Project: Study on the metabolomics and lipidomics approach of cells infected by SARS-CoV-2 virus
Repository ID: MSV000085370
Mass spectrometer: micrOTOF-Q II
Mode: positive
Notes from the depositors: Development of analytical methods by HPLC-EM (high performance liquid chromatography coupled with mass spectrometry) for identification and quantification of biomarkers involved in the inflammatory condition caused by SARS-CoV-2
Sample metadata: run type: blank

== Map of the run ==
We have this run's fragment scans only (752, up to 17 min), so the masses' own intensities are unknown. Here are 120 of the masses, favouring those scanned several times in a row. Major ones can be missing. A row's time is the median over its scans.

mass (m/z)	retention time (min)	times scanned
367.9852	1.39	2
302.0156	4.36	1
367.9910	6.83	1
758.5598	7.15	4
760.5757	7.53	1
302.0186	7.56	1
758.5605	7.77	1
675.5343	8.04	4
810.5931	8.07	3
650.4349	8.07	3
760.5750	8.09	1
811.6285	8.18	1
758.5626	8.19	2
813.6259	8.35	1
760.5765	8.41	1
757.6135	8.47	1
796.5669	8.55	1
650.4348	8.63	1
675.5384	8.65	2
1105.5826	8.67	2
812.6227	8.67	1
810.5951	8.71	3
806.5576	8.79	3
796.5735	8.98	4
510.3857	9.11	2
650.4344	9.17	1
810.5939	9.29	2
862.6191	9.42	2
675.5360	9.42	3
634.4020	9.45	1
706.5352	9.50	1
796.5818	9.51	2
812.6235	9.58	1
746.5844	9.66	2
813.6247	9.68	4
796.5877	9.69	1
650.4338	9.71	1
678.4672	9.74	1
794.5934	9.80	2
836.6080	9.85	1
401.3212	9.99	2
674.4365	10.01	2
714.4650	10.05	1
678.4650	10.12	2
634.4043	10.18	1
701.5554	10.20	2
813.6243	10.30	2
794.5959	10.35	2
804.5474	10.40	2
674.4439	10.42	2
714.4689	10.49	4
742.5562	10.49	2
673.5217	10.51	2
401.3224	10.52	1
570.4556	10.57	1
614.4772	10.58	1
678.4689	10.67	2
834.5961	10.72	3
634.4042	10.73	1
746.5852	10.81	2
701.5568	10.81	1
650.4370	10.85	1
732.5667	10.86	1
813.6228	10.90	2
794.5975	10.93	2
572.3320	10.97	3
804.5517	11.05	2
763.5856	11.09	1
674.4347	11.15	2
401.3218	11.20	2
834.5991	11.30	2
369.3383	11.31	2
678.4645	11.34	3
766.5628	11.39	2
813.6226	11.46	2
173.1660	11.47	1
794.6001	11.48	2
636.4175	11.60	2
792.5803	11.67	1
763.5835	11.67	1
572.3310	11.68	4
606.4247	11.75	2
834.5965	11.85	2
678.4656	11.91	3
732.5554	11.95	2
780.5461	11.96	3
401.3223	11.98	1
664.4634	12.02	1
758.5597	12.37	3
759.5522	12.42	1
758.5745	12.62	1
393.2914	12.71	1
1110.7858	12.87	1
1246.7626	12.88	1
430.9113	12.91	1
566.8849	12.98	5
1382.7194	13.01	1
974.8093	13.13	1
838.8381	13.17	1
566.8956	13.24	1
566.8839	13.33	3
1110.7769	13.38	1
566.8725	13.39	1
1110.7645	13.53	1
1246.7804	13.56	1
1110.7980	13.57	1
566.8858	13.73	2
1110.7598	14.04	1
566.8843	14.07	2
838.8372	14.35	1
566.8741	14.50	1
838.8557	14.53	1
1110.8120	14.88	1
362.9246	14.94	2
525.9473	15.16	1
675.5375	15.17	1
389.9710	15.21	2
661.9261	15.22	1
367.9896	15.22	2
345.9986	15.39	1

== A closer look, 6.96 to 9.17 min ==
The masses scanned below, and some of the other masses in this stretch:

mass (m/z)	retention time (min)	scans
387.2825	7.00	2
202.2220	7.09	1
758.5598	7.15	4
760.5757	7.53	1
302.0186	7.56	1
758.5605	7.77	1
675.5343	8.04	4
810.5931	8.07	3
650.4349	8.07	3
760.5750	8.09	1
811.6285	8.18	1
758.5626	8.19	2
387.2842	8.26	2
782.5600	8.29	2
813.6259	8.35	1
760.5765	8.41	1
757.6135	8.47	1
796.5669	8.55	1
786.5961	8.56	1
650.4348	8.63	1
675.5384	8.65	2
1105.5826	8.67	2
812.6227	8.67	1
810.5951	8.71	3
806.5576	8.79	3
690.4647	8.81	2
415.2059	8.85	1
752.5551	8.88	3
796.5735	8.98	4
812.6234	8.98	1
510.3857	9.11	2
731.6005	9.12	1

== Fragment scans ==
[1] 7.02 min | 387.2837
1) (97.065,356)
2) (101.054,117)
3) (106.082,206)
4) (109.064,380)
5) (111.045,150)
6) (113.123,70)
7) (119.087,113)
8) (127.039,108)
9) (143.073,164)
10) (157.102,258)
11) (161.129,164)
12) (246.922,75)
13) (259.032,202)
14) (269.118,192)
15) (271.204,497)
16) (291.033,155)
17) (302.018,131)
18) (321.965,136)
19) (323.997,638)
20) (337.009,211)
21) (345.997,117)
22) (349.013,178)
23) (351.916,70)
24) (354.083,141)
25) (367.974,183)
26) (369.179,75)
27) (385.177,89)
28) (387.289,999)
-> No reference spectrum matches. Formula: undetermined. Small ions: 127.039 C6H7O3+, 97.065 C6H9O+.

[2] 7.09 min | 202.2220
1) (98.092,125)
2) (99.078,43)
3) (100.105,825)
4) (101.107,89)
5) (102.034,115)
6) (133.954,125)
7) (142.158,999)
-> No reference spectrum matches. Formula: undetermined.

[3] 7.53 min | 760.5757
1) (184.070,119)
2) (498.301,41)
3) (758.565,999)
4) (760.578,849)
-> Best ion formula, uncertain: C42H83NO8P+.

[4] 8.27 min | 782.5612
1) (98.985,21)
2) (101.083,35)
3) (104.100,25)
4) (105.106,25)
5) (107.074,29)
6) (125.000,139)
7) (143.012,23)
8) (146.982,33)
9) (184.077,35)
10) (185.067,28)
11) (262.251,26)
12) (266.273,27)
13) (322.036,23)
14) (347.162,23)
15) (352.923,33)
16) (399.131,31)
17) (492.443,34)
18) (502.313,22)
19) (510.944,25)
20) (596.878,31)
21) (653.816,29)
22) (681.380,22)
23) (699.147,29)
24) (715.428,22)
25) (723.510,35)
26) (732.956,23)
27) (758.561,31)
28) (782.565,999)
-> Likely the lipid PC 36:4 (C44H80NO8P, [M+H]+).

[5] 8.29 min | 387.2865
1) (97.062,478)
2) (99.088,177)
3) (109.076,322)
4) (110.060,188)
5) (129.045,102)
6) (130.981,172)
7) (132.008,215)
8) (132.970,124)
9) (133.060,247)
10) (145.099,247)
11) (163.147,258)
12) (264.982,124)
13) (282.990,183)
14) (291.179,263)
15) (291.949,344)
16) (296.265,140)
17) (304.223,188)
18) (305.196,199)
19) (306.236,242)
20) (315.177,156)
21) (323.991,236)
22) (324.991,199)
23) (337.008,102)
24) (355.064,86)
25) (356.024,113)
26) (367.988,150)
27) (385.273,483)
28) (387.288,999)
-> Best ion formula, uncertain: C25H39O3+. Some main peaks are unassigned, so the spectrum may be mixed.

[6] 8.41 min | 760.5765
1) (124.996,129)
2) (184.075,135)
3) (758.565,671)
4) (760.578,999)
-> The ion is C42H83NO8P+.

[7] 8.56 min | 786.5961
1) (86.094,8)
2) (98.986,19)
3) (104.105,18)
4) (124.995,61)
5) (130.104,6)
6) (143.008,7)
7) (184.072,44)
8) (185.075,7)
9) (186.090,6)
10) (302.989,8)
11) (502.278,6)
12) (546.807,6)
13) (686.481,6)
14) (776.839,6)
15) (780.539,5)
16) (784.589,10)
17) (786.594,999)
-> Fragments are those of a phosphatidylcholine. Mass fits PC 36:2, C44H84NO8P, as [M+H]+.

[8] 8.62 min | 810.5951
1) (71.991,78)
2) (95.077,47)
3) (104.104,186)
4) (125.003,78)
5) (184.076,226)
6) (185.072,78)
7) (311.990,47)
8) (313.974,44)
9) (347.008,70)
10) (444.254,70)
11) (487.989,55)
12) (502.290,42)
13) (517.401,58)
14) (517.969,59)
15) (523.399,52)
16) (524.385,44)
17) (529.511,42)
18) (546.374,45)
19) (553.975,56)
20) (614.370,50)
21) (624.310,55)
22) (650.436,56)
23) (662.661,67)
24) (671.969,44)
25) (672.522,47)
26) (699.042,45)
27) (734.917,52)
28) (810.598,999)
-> The ion is C46H85NO8P+.

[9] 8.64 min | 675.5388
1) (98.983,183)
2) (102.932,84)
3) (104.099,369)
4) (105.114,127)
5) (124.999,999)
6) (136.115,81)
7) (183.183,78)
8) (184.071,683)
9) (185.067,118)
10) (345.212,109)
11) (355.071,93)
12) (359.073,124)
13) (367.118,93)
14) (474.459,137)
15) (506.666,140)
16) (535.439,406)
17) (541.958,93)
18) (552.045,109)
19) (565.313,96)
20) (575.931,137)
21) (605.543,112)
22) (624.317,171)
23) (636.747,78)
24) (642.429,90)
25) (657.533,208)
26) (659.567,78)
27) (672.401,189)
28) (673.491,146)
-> Fragments are those of a sphingomyelin. Mass fits SM 32:1;O2, C37H75N2O6P, as [M+H]+.

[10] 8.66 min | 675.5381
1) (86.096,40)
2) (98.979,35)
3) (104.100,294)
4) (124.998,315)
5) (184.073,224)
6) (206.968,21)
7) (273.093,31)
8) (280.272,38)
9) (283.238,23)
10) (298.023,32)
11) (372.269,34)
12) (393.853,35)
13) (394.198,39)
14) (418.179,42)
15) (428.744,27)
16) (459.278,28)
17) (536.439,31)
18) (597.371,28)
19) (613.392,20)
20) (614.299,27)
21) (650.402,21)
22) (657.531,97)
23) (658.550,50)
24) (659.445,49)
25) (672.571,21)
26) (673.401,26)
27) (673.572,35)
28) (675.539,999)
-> Fragments are those of a sphingomyelin. Mass fits SM 32:1;O2, C37H75N2O6P, as [M+H]+.

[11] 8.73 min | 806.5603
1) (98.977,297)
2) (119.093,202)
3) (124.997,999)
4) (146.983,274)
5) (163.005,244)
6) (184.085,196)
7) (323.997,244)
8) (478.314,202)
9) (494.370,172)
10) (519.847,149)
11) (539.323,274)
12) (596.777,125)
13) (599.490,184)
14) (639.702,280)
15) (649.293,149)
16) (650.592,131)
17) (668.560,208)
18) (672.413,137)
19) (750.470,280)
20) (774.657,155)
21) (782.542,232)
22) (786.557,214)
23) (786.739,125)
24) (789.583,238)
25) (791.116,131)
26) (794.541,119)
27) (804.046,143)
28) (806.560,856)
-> Best ion formula, uncertain: C46H81NO8P+. A better scan would help confirm this.

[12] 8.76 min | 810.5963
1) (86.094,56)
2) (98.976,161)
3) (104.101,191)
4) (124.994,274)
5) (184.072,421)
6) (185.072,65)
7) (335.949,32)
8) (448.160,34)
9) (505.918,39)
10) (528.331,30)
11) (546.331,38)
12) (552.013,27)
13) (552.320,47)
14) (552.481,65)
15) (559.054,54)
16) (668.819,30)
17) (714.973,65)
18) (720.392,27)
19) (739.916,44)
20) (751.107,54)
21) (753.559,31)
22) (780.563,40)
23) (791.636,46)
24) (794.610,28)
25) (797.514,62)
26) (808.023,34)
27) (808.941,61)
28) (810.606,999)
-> [M+H]+ of PC 38:4, C46H84NO8P (rule-based lipid annotation).

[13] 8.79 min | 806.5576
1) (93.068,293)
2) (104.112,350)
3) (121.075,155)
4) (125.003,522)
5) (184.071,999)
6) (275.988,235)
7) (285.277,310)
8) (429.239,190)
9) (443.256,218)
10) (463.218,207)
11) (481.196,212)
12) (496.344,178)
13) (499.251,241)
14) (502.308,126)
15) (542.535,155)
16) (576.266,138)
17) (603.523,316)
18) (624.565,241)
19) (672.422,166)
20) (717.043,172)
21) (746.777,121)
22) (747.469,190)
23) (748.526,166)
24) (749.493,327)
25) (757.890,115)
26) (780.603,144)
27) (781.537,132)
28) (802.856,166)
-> A weak lead: PC 38:6, C46H80NO8P, [M+H]+. A better scan would help confirm this. Confidence 0.56.

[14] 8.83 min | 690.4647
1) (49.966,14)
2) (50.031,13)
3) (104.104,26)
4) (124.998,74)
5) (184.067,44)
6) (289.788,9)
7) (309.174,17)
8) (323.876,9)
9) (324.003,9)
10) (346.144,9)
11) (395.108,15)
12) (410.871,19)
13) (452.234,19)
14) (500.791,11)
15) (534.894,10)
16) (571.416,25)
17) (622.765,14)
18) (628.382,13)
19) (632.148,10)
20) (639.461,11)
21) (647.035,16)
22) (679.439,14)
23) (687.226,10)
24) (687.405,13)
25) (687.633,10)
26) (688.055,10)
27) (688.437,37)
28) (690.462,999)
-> Best ion formula, uncertain: C36H69NO9P+.

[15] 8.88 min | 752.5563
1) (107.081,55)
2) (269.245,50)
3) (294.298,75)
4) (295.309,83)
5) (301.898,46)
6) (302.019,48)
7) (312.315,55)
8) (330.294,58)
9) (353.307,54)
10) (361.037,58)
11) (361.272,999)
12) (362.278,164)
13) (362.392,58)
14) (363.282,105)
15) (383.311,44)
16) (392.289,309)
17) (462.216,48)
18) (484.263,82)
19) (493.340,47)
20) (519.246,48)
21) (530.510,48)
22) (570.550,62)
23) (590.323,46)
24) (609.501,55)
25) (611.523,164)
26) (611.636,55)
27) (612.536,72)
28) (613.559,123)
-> Best ion formula, uncertain: C43H79NO7P+. Confidence 0.58.

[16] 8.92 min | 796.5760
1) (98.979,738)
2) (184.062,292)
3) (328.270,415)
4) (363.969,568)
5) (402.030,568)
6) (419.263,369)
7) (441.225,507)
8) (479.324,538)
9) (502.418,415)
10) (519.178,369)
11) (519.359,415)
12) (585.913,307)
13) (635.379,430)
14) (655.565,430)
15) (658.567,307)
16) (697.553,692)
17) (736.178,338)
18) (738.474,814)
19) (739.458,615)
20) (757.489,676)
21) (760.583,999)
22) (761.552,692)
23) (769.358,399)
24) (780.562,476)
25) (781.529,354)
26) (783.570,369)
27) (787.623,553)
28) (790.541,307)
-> Level 3: PE 40:4 | C45H82NO8P | [M+H]+.

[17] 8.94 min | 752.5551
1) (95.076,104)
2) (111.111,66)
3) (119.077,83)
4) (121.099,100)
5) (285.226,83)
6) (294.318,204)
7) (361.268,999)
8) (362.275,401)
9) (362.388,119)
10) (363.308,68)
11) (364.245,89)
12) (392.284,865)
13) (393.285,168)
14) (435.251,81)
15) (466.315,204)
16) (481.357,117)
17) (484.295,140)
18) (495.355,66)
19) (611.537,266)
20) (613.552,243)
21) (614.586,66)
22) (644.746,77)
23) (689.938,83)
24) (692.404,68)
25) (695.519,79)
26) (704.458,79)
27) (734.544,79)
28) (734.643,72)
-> The ion is C43H79NO7P+.

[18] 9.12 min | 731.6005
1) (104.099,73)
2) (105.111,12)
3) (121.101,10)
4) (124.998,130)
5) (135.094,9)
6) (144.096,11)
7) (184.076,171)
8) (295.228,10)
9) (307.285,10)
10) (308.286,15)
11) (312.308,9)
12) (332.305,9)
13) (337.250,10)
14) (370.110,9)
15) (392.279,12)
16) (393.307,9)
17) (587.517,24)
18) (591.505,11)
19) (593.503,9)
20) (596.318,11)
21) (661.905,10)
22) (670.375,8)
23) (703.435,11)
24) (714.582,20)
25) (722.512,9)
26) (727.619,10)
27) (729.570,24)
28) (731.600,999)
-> The ion is C41H84N2O6P+. Confidence 0.97.

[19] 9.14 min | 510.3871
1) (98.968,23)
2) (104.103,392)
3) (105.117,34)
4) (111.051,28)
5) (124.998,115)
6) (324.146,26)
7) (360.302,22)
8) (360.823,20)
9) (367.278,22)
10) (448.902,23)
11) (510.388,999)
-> The ion is C26H57NO6P+.

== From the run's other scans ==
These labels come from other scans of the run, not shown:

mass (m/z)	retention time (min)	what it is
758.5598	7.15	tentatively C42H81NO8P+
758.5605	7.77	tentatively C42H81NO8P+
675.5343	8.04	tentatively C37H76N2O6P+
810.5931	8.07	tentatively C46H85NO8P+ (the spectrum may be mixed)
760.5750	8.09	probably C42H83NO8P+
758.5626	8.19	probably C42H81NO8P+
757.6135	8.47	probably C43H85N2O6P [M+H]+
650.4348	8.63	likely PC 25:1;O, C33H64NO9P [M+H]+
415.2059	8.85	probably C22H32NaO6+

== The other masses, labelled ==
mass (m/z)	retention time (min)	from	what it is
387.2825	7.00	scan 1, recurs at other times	unlabelled (perhaps background, or a peak's tail)
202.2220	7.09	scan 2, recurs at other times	unlabelled (perhaps background, or a peak's tail)
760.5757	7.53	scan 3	tentatively C42H83NO8P+
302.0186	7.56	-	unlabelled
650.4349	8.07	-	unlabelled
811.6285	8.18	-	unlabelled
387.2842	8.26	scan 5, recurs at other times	tentatively C25H39O3+ (the spectrum may be mixed) (perhaps background, or a peak's tail)
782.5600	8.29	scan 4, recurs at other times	likely PC 36:4, C44H80NO8P [M+H]+ (perhaps background, or a peak's tail)
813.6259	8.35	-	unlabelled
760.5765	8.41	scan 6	probably C42H83NO8P+
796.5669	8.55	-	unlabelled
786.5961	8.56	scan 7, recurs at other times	PC 36:2, C44H84NO8P [M+H]+ (perhaps background, or a peak's tail)
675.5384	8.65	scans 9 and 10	SM 32:1;O2, C37H75N2O6P [M+H]+
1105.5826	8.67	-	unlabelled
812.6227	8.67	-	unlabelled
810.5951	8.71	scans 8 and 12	PC 38:4, C46H84NO8P [M+H]+
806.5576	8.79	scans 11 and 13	tentatively PC 38:6, C46H80NO8P [M+H]+
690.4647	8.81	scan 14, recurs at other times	tentatively C36H69NO9P+ (perhaps background, or a peak's tail)
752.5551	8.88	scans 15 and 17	tentatively C43H79NO7P+
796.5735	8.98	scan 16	PE 40:4, C45H82NO8P [M+H]+
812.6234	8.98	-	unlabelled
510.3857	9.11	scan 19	probably C26H57NO6P+
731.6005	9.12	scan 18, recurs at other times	C41H84N2O6P+ (perhaps background, or a peak's tail)